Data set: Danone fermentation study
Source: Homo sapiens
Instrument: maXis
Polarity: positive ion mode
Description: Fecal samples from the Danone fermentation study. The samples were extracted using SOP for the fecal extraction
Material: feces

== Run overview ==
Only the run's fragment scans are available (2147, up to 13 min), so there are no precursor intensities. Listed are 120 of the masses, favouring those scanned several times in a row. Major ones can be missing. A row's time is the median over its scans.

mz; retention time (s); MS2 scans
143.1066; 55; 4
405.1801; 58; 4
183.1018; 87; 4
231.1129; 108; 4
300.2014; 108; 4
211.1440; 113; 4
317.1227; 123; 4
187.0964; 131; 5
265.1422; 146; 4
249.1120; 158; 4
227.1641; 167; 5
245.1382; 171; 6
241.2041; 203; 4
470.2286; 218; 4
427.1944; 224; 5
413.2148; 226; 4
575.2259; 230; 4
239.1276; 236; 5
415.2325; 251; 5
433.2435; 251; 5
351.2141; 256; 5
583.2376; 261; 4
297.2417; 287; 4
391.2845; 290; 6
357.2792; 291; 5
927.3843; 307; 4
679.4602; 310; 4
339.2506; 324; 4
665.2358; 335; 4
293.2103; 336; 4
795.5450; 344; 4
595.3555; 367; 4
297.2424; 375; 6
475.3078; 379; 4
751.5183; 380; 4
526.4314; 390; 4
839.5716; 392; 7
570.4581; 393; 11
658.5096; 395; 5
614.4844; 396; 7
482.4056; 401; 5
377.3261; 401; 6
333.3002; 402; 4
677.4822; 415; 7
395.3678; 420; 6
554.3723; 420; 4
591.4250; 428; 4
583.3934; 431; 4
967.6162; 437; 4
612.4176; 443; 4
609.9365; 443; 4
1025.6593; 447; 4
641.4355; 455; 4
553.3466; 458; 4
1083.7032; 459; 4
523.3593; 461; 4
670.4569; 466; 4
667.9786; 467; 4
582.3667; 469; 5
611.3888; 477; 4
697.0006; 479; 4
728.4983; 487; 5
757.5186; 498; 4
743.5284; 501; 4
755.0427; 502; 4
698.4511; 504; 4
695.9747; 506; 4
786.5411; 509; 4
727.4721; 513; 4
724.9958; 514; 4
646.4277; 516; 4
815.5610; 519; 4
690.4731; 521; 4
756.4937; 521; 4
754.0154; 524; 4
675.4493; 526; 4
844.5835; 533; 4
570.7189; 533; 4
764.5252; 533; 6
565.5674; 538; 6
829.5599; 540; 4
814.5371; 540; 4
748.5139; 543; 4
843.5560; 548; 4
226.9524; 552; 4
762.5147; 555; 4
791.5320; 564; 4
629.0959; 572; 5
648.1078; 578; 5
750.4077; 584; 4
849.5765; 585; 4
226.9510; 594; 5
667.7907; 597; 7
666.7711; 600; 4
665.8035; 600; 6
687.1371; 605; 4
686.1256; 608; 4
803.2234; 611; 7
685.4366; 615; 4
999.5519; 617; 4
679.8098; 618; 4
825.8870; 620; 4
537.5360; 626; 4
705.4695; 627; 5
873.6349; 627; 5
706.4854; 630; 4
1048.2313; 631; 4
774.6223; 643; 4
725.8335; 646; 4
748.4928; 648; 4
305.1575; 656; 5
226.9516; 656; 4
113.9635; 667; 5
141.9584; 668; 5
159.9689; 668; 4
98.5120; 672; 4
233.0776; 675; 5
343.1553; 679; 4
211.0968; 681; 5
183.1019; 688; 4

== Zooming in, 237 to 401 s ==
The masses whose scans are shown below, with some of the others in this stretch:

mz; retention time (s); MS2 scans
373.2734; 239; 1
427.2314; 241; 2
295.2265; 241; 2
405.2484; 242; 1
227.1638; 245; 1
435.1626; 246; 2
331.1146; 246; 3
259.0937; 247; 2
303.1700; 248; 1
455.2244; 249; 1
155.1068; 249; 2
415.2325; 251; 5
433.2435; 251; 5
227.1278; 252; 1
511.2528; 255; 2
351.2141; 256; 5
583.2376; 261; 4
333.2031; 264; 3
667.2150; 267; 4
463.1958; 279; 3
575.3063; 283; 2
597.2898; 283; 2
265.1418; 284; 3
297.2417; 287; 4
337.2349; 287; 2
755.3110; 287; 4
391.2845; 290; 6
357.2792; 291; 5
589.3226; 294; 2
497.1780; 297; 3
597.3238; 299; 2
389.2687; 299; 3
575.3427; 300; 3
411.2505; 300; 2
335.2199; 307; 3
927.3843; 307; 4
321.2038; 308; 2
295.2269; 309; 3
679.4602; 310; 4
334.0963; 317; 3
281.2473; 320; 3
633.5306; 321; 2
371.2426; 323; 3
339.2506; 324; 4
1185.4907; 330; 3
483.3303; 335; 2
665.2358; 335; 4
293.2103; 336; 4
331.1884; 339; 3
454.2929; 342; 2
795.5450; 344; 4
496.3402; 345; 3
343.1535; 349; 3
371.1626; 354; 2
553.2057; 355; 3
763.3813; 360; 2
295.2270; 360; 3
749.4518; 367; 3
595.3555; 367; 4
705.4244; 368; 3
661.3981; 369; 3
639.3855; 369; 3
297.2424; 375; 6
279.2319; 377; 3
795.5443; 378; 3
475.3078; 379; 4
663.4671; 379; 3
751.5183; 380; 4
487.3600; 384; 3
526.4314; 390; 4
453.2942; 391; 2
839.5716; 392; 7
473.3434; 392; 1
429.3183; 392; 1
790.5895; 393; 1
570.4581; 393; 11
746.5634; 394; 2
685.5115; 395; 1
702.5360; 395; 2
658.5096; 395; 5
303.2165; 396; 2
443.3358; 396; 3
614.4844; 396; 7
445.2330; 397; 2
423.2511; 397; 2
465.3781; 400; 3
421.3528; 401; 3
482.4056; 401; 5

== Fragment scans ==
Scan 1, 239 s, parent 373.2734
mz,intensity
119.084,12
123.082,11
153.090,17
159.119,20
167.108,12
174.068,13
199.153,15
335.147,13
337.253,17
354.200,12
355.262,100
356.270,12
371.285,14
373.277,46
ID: The ion is C24H37O3+.

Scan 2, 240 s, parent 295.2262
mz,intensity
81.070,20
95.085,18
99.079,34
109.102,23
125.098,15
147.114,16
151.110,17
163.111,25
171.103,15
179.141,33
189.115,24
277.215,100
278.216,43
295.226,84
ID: The ion is C18H31O3+.

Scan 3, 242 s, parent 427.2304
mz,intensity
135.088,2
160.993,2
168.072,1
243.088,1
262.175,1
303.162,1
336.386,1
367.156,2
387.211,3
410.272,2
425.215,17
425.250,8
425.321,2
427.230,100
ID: The ion is C20H36NaO8+. Another ion of the same compound would help confirm this.

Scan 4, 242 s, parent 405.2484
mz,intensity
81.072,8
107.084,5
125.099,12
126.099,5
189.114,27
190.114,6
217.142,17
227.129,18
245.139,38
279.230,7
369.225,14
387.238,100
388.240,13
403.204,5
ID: Best ion formula, uncertain: C20H37O8+.
Annotated peaks: m/z 107.084 C8H11+ | m/z 217.142 C11H21O4+ (C9H16O4 lost) | m/z 245.139 C12H21O5+ (C8H16O3 lost) | m/z 279.230 C18H31O2+ (C2H6O6 lost) | m/z 369.225 C20H33O6+ (2 H2O lost) | m/z 387.238 C20H35O7+ (H2O lost)

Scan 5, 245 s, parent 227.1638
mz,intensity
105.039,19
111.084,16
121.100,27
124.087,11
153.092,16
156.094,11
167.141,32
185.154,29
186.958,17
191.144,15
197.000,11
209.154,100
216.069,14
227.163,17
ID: The ion is C13H23O3+.

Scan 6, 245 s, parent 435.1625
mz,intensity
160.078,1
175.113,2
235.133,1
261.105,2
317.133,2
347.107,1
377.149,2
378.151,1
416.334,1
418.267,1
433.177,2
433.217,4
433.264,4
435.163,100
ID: Best ion formula, uncertain: C20H28NaO9+. This scan alone may not settle the call.

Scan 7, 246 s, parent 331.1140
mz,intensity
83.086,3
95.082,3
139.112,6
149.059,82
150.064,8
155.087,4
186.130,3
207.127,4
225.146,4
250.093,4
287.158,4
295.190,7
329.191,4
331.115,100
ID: Best ion formula, uncertain: C16H20NaO6+. This scan alone may not settle the call. (p = 0.81).
Annotated peaks: m/z 83.086 C6H11+ | m/z 139.112 C9H15O+ (C7H5NaO5 lost) | m/z 149.059 C9H9O2+ (C7H11NaO4 lost) | m/z 331.115 C16H20NaO6+ precursor

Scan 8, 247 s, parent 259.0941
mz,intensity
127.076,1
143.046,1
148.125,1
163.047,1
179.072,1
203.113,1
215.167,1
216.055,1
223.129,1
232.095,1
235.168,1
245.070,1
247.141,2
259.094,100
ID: Best ion formula, uncertain: C13H16NaO4+. This scan alone may not settle the call.

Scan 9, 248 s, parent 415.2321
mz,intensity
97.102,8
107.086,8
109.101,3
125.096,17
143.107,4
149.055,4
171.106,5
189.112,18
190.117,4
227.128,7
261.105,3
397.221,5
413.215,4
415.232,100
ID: Best ion formula, uncertain: C21H35O8+.

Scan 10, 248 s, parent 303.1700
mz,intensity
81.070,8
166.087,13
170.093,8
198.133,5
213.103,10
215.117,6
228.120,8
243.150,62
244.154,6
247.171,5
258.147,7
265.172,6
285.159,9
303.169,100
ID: Likely formula C17H22N2O3 ([M+H]+, ion C17H23N2O3+). (p = 0.81).
Annotated peaks: m/z 81.070 C6H9+ | m/z 213.103 C13H13N2O+ (C4H10O2 lost) | m/z 215.117 C13H15N2O+ (C4H8O2 lost) | m/z 243.150 C15H19N2O+ (C2H4O2 lost) | m/z 285.159 C17H21N2O2+ (H2O lost) | m/z 303.169 C17H23N2O3+ precursor

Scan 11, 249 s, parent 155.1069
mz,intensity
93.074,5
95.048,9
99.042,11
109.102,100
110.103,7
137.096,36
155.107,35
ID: Likely formula C9H14O2 ([M+H]+, ion C9H15O2+). This scan alone may not settle the call. (p = 0.91).
Candidates for C9H14O2 [M+H]+, with the chance of each: 4-methyl-2-propan-2-yl-2,3-dihydropyran-6-one, CC1=CC(=O)OC(C(C)C)C1: 34% | 2-nonen-4-olide, CCCCCC1C=CC(=O)O1: 14% | 2-butan-2-yl-2,3-dihydropyran-6-one, CCC(C)C1CC=CC(=O)O1: 3% | 2-butyl-3-methyl-2H-furan-5-one, CCCCC1OC(=O)C=C1C: 3% | 2-(3-methylcyclohexen-1-yl)acetic acid, CC1C=C(CC(=O)O)CCC1: 3% | something else: 43%
Annotated peaks: m/z 95.048 C6H7O+ (C3H8O lost) | m/z 109.102 C8H13+ (CH2O2 lost) | m/z 137.096 C9H13O+ (H2O lost) | m/z 155.107 C9H15O2+ precursor

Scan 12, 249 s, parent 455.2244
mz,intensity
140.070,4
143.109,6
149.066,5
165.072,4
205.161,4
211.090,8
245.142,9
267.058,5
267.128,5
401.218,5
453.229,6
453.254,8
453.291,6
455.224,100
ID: Best ion formula, uncertain: C21H36NaO9+. This scan alone may not settle the call.

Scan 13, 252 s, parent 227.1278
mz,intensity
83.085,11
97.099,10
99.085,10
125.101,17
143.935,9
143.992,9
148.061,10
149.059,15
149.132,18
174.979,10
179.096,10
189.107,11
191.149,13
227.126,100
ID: Best ion formula, uncertain: C12H19O4+. Possibly formed in the source.

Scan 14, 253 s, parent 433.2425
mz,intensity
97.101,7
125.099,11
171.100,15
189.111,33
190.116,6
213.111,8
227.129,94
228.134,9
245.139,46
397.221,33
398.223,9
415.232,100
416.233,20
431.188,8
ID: Best ion formula, uncertain: C21H37O9+. This scan alone may not settle the call.

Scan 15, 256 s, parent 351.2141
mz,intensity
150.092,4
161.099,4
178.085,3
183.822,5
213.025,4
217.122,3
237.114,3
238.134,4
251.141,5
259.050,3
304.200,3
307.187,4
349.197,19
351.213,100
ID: Formula: undetermined. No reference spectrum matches.

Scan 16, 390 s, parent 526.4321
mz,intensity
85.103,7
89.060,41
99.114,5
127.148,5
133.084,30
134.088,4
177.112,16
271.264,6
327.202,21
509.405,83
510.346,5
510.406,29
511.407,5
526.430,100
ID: Likely formula C27H56O8 ([M+NH4]+, ion C27H60NO8+). (p = 0.90). Class: Organooxygen compounds.
Candidates for C27H56O8 [M+NH4]+, with the chance of each: CCCCCCCCCCCCCOCCOCCOCCOCCOCCOCCOCCO: 23% | CC(C)CCCCCCCCCCOCCOCCOCCOCCOCCOCCOCCO: 16% | something else: 61%
Annotated peaks: m/z 127.148 C9H19+ | m/z 271.264 C17H35O2+ | m/z 327.202 C14H31O8+ (C13H29N lost) | m/z 509.405 C27H57O8+ (NH3 lost) | m/z 526.430 C27H60NO8+ precursor

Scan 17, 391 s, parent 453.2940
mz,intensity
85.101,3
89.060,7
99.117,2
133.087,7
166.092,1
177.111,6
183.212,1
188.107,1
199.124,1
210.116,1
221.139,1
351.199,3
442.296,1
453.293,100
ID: Fragments with one fitting formula: 133.087 C6H13O3+, 99.117 C7H15+, 89.060 C4H9O2+, 85.101 C6H13+. Possible markers: 133.087 (polyethylene glycol unit), 89.060 (polyethylene glycol unit). Formula: undetermined. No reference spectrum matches.

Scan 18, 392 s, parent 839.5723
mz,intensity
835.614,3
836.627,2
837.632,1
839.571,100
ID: Best ion formula, uncertain: C41H84NaO15+. Another ion of the same compound would help confirm this.

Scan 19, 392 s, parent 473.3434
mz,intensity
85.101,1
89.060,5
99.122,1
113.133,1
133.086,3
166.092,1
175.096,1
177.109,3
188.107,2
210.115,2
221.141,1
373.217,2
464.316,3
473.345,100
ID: Best ion formula, uncertain: C24H50NaO7+. This scan alone may not settle the call.

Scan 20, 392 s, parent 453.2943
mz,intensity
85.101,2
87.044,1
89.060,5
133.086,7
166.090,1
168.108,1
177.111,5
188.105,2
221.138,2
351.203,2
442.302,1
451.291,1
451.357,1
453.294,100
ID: Fragments with one fitting formula: 133.086 C6H13O3+, 89.060 C4H9O2+, 87.044 C4H7O2+, 85.101 C6H13+. Possible markers: 133.086 (polyethylene glycol unit), 89.060 (polyethylene glycol unit). Formula: undetermined. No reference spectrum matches.

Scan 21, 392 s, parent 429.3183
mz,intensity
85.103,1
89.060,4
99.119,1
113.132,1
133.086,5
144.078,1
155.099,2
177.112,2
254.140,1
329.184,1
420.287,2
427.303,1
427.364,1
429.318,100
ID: Likely Laureth-5, CCCCCCCCCCCCOCCOCCOCCOCCOCCO or a close isomer (C22H46O6, [M+Na]+). (p = 0.73).
Candidates for C22H46O6 [M+Na]+, with the chance of each: Laureth-5, CCCCCCCCCCCCOCCOCCOCCOCCOCCO: 44% | something else: 56%
Annotated peaks: m/z 113.132 C8H17+ | m/z 429.318 C22H46NaO6+ precursor

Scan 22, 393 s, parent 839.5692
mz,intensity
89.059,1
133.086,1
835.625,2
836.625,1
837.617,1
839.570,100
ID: Fragments with one fitting formula: 133.086 C6H13O3+, 89.059 C4H9O2+. Possible markers: 133.086 (polyethylene glycol unit), 89.059 (polyethylene glycol unit). Formula: undetermined. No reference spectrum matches.

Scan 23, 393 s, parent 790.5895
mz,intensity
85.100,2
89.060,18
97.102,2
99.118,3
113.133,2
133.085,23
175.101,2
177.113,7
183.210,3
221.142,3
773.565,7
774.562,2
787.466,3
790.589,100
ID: Likely formula C39H80O14 ([M+NH4]+, ion C39H84NO14+). (p = 0.88).
Candidates for C39H80O14 [M+NH4]+, with the chance of each: CCCCCCCCCCCCCOCCOCCOCCOCCOCCOCCOCCOCCOCCOCCOCCOCCOCCO: 37% | CC(C)CCCCCCCCCCOCCOCCOCCOCCOCCOCCOCCOCCOCCOCCOCCOCCOCCO: 6% | something else: 57%
Annotated peaks: m/z 85.100 C6H13+ | m/z 89.060 C4H9O2+ | m/z 97.102 C7H13+ | m/z 99.118 C7H15+ | m/z 113.133 C8H17+ | m/z 133.085 C6H13O3+ | m/z 177.113 C8H17O4+ | m/z 183.210 C13H27+ | m/z 221.142 C13H19NO2+• | m/z 773.565 C39H81O14+ (NH3 lost) | m/z 790.589 C39H84NO14+ precursor

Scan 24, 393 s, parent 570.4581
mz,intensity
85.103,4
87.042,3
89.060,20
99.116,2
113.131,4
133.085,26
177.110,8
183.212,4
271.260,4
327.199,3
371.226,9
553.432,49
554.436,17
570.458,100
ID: Best ion formula, uncertain: C29H64NO9+. This spectrum alone may not be enough to confirm it. (p = 0.58).
Candidates for C29H60O9 [M+NH4]+, with the chance of each: CCCCCCCCCCCCCOCCOCCOCCOCCOCCOCCOCCOCCO: 22% | CC(C)CCCCCCCCCCOCCOCCOCCOCCOCCOCCOCCOCCO: 6% | something else: 72%
Annotated peaks: m/z 89.060 C4H9O2+ | m/z 99.116 C7H15+ | m/z 133.085 C6H13O3+ | m/z 183.212 C13H27+ | m/z 327.199 C14H31O8+ | m/z 371.226 C16H35O9+ (C13H29N lost) | m/z 553.432 C29H61O9+ (NH3 lost) | m/z 570.458 C29H64NO9+ precursor

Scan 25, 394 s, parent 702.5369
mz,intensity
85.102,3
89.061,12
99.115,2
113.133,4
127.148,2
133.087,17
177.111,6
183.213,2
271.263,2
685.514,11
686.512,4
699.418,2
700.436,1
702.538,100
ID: Best ion formula, uncertain: C35H76NO12+. This scan alone may not settle the call. (p = 0.73).
Candidates for C35H72O12 [M+NH4]+, with the chance of each: CCCCCCCCCCCCCOCCOCCOCCOCCOCCOCCOCCOCCOCCOCCOCCO: 12% | something else: 88%
Annotated peaks: m/z 85.102 C6H13+ | m/z 113.133 C8H17+ | m/z 127.148 C9H19+ | m/z 133.087 C6H13O3+ | m/z 177.111 C8H17O4+ | m/z 271.263 C17H35O2+ | m/z 702.538 C35H76NO12+ precursor

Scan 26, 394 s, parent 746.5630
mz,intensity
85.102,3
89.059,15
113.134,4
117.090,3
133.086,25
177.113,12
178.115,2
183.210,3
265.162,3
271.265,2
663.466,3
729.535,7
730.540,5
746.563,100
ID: [M+NH4]+ of C37H76O13; a weak lead is CCCCCCCCCCCCCOCCOCCOCCOCCOCCOCCOCCOCCOCCOCCOCCOCCO or something close to it. This scan alone may not settle the call. (p = 0.51).
Candidates for C37H76O13 [M+NH4]+, with the chance of each: CCCCCCCCCCCCCOCCOCCOCCOCCOCCOCCOCCOCCOCCOCCOCCOCCO: 36% | something else: 64%
Annotated peaks: m/z 85.102 C6H13+ | m/z 89.059 C4H9O2+ | m/z 133.086 C6H13O3+ | m/z 183.210 C13H27+ | m/z 729.535 C37H77O13+ (NH3 lost) | m/z 746.563 C37H80NO13+ precursor

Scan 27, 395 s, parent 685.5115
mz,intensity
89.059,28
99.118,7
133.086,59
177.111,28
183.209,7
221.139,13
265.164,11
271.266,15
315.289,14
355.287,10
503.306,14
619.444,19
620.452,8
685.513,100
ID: Best ion formula, uncertain: C35H73O12+. (p = 0.54).
Candidates for C35H72O12 [M+H]+, with the chance of each: CCCCCCCCCCCCCOCCOCCOCCOCCOCCOCCOCCOCCOCCOCCOCCO: 38% | CC(C)CCCCCCCCCCOCCOCCOCCOCCOCCOCCOCCOCCOCCOCCOCCO: 3% | something else: 59%
Annotated peaks: m/z 89.059 C4H9O2+ | m/z 133.086 C6H13O3+ | m/z 177.111 C8H17O4+ | m/z 221.139 C10H21O5+ | m/z 265.164 C12H25O6+ | m/z 315.289 C19H39O3+ | m/z 503.306 C22H47O12+ (C13H26 lost) | m/z 619.444 C33H63O10+ | m/z 685.513 C35H73O12+ precursor

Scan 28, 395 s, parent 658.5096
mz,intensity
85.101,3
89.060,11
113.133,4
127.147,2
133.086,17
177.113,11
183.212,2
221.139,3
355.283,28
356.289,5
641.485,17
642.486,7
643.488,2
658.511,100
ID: [M+NH4]+ of C33H68O11; a weak lead is C13-Alcohol-10-ethoxylate, CCCCCCCCCCCCCOCCOCCOCCOCCOCCOCCOCCOCCOCCOCCO or something close to it. (p = 0.51).
Candidates for C33H68O11 [M+NH4]+, with the chance of each: C13-Alcohol-10-ethoxylate, CCCCCCCCCCCCCOCCOCCOCCOCCOCCOCCOCCOCCOCCOCCO: 40% | CC(C)CCCCCCCCCCOCCOCCOCCOCCOCCOCCOCCOCCOCCOCCO: 7% | something else: 53%
Annotated peaks: m/z 85.101 C6H13+ | m/z 89.060 C4H9O2+ | m/z 113.133 C8H17+ | m/z 127.147 C9H19+ | m/z 133.086 C6H13O3+ | m/z 221.139 C10H21O5+ | m/z 355.283 C21H39O4+ | m/z 641.485 C33H69O11+ (NH3 lost) | m/z 658.511 C33H72NO11+ precursor

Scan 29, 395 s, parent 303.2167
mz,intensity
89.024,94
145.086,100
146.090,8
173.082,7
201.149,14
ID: Likely dibutyl 2-butoxybutanedioate, CCCCOC(=O)CC(OCCCC)C(=O)OCCCC (C16H30O5, [M+H]+). (p = 0.72).
Candidates for C16H30O5 [M+H]+, with the chance of each: dibutyl 2-butoxybutanedioate, CCCCOC(=O)CC(OCCCC)C(=O)OCCCC: 72% | bis(2-methylpropyl) 2-(2-methylpropoxy)butanedioate, CC(C)COC(=O)CC(OCC(C)C)C(=O)OCC(C)C: 3% | something else: 25%
Annotated peaks: m/z 89.024 C3H5O3+ | m/z 145.086 C7H13O3+ (C9H18O2 lost) | m/z 201.149 C11H21O3+ (C5H10O2 lost)

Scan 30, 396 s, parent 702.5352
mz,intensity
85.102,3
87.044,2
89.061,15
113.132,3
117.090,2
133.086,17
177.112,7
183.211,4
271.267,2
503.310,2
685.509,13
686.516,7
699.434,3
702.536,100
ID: [M+NH4]+ of C35H72O12; a weak lead is CCCCCCCCCCCCCOCCOCCOCCOCCOCCOCCOCCOCCOCCOCCOCCO or something close to it. (p = 0.51).
Candidates for C35H72O12 [M+NH4]+, with the chance of each: CCCCCCCCCCCCCOCCOCCOCCOCCOCCOCCOCCOCCOCCOCCOCCO: 41% | CC(C)CCCCCCCCCCOCCOCCOCCOCCOCCOCCOCCOCCOCCOCCOCCO: 7% | something else: 52%
Annotated peaks: m/z 85.102 C6H13+ | m/z 87.044 C4H7O2+ | m/z 89.061 C4H9O2+ | m/z 113.132 C8H17+ | m/z 117.090 C6H13O2+ | m/z 133.086 C6H13O3+ | m/z 177.112 C8H17O4+ | m/z 183.211 C13H27+ | m/z 685.509 C35H73O12+ (NH3 lost) | m/z 702.536 C35H76NO12+ precursor

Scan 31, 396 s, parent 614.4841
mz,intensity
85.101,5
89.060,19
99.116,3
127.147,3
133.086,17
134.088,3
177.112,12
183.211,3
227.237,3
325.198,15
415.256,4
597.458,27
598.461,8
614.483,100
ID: [M+NH4]+ of C31H64O10; a weak lead is CCCCCCCCCCCCCOCCOCCOCCOCCOCCOCCOCCOCCOCCO or something close to it. (p = 0.51).
Candidates for C31H64O10 [M+NH4]+, with the chance of each: CCCCCCCCCCCCCOCCOCCOCCOCCOCCOCCOCCOCCOCCO: 37% | CC(C)CCCCCCCCCCOCCOCCOCCOCCOCCOCCOCCOCCOCCO: 6% | CCCCCCCCCCC(C)COCCOCCOCCOCCOCCOCCOCCOCCOCCO: 4% | something else: 53%
Annotated peaks: m/z 85.101 C6H13+ | m/z 89.060 C4H9O2+ | m/z 99.116 C7H15+ | m/z 127.147 C9H19+ | m/z 133.086 C6H13O3+ | m/z 177.112 C8H17O4+ | m/z 183.211 C13H27+ | m/z 227.237 C15H31O+ | m/z 597.458 C31H65O10+ (NH3 lost) | m/z 614.483 C31H68NO10+ precursor

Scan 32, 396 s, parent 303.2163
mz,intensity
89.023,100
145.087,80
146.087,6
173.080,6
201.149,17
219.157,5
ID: Likely dibutyl 2-butoxybutanedioate, CCCCOC(=O)CC(OCCCC)C(=O)OCCCC (C16H30O5, [M+H]+). (p = 0.71).
Candidates for C16H30O5 [M+H]+, with the chance of each: dibutyl 2-butoxybutanedioate, CCCCOC(=O)CC(OCCCC)C(=O)OCCCC: 71% | bis(2-methylpropyl) 2-(2-methylpropoxy)butanedioate, CC(C)COC(=O)CC(OCC(C)C)C(=O)OCC(C)C: 3% | something else: 26%
Annotated peaks: m/z 89.023 C3H5O3+ | m/z 145.087 C7H13O3+ (C9H18O2 lost) | m/z 173.080 C8H13O4+ (C8H18O lost) | m/z 201.149 C11H21O3+ (C5H10O2 lost)

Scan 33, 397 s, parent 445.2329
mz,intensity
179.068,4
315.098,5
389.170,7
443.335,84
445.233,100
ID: Best ion formula, uncertain: C20H39NaO7P+.

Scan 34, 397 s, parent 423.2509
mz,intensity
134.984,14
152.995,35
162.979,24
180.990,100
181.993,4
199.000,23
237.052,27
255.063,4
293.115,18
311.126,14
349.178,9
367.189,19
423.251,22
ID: Likely dibutyl 2-dibutoxyphosphorylbutanedioate, CCCCOC(=O)CC(C(=O)OCCCC)P(=O)(OCCCC)OCCCC (C20H39O7P, [M+H]+). (p = 0.76).
Candidates for C20H39O7P [M+H]+, with the chance of each: dibutyl 2-dibutoxyphosphorylbutanedioate, CCCCOC(=O)CC(C(=O)OCCCC)P(=O)(OCCCC)OCCCC: 76% | something else: 24%
Annotated peaks: m/z 134.984 C3H4O4P+ | m/z 152.995 C3H6O5P+ | m/z 162.979 C4H4O5P+ | m/z 180.990 C4H6O6P+ | m/z 199.000 C4H8O7P+ | m/z 237.052 C8H14O6P+ (C12H26O lost) | m/z 255.063 C8H16O7P+ (C12H24 lost) | m/z 293.115 C12H22O6P+ (C8H18O lost) | m/z 311.126 C12H24O7P+ (C8H16 lost) | m/z 349.178 C16H30O6P+ (C4H10O lost) | m/z 367.189 C16H32O7P+ (C4H8 lost) | m/z 423.251 C20H40O7P+ precursor

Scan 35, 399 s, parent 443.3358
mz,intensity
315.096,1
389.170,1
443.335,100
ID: The ion is C23H48NaO6+. Another ion of the same compound would help confirm this.

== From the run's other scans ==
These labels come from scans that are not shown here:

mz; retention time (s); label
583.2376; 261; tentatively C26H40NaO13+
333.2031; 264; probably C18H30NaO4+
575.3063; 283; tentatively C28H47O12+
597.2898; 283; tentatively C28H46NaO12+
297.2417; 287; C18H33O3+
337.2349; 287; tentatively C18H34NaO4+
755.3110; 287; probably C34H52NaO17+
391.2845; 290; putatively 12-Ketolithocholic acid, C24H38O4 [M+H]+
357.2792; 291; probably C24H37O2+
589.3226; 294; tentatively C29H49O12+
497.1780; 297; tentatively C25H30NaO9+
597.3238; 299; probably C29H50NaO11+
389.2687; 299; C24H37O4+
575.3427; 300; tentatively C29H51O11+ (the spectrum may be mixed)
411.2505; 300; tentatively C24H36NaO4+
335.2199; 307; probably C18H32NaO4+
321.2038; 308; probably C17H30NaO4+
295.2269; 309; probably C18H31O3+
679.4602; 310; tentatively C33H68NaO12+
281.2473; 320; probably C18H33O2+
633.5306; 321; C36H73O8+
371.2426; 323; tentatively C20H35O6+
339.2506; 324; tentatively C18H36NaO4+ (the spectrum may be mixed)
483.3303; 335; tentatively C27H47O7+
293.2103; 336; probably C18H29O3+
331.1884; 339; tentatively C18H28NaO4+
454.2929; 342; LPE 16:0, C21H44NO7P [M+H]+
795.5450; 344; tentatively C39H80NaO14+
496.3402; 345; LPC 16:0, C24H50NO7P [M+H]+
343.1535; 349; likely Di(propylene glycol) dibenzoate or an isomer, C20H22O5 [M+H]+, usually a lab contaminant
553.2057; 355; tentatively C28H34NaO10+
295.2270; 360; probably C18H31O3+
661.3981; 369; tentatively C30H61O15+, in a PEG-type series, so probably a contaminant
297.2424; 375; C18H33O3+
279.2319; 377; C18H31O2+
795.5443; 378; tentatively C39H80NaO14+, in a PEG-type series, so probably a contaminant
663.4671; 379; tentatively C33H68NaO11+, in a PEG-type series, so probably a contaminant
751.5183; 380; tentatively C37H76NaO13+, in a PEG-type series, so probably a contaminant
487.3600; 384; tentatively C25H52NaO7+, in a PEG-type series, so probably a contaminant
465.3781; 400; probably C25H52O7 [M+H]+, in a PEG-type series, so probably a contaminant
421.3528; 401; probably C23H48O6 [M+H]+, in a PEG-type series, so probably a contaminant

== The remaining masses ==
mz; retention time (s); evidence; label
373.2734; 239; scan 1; probably C24H37O3+
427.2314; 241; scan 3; probably C20H36NaO8+
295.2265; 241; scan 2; probably C18H31O3+
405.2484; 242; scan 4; tentatively C20H37O8+
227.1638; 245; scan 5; probably C13H23O3+
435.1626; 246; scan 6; tentatively C20H28NaO9+
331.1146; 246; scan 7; tentatively C16H20NaO6+
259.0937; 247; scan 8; tentatively C13H16NaO4+
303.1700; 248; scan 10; probably C17H22N2O3 [M+H]+
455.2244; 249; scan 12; tentatively C21H36NaO9+
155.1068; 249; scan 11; probably C9H14O2 [M+H]+
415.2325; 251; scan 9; tentatively C21H35O8+
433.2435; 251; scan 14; tentatively C21H37O9+
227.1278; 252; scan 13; tentatively C12H19O4+
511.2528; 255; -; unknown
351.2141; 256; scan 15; unknown
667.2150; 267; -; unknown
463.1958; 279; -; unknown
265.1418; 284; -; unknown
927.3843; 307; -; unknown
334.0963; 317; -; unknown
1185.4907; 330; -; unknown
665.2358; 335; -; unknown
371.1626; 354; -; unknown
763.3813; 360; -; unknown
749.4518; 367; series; probably an ethoxylated polymer, one of a series with steps of C2H4O
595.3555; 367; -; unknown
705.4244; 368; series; probably an ethoxylated polymer, one of a series with steps of C2H4O
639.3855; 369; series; probably an ethoxylated polymer, one of a series with steps of C2H4O
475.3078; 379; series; probably an ethoxylated polymer, one of a series with steps of C2H4O
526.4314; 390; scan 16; probably C27H56O8 [M+NH4]+, in a PEG-type series, so probably a contaminant
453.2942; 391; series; probably an ethoxylated polymer, one of a series with steps of C2H4O
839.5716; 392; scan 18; tentatively C41H84NaO15+, in a PEG-type series, so probably a contaminant
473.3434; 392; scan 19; tentatively C24H50NaO7+
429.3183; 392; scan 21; likely Laureth-5 or an isomer, C22H46O6 [M+Na]+, usually a lab contaminant
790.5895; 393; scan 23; probably C39H80O14 [M+NH4]+, in a PEG-type series, so probably a contaminant
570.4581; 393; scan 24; tentatively C29H64NO9+, in a PEG-type series, so probably a contaminant
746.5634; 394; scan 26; tentatively CCCCCCCCCCCCCOCCOCCOCCOCCOCCOCCOCCOCCOCCOCCOCCOCCO or an isomer, C37H76O13 [M+NH4]+, usually a lab contaminant
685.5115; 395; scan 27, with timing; probably [M+H]+ of the molecule that gives 702.5360 (C35H72O12), usually a lab contaminant
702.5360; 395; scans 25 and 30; tentatively CCCCCCCCCCCCCOCCOCCOCCOCCOCCOCCOCCOCCOCCOCCOCCO or an isomer, C35H72O12 [M+NH4]+, usually a lab contaminant
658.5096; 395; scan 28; tentatively C13-Alcohol-10-ethoxylate or an isomer, C33H68O11 [M+NH4]+, usually a lab contaminant
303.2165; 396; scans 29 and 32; likely dibutyl 2-butoxybutanedioate, C16H30O5 [M+H]+, usually a lab contaminant
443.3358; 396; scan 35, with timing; probably [M+Na]+ of the molecule that gives 421.3528 (C23H48O6), in a PEG-type series, so probably a contaminant
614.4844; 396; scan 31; tentatively CCCCCCCCCCCCCOCCOCCOCCOCCOCCOCCOCCOCCOCCO or an isomer, C31H64O10 [M+NH4]+, usually a lab contaminant
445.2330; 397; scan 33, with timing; probably [M+Na]+ of the molecule that gives 423.2511 (likely dibutyl 2-dibutoxyphosphorylbutanedioate), usually a lab contaminant
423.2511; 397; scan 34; likely dibutyl 2-dibutoxyphosphorylbutanedioate, C20H39O7P [M+H]+, usually a lab contaminant
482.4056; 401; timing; probably [M+NH4]+ of the molecule that gives 465.3781 (C25H52O7), in a PEG-type series, so probably a contaminant

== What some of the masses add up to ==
- At 395 s, 2 masses probably come from one molecule, tentatively CCCCCCCCCCCCCOCCOCCOCCOCCOCCOCCOCCOCCOCCOCCOCCO or an isomer (C35H72O12), usually a lab contaminant: 702.5360 [M+NH4]+ and 685.5115 [M+H]+.
- At 397 s, 2 masses probably come from one molecule, likely dibutyl 2-dibutoxyphosphorylbutanedioate (C20H39O7P), usually a lab contaminant: 423.2511 [M+H]+ and 445.2330 [M+Na]+.
- At 400 s, 2 masses probably come from one molecule, C25H52O7, in a PEG-type series, so probably a contaminant: 465.3781 [M+H]+ and 482.4056 [M+NH4]+.
- At 401 s, 2 masses probably come from one molecule, C23H48O6, in a PEG-type series, so probably a contaminant: 421.3528 [M+H]+ and 443.3358 [M+Na]+.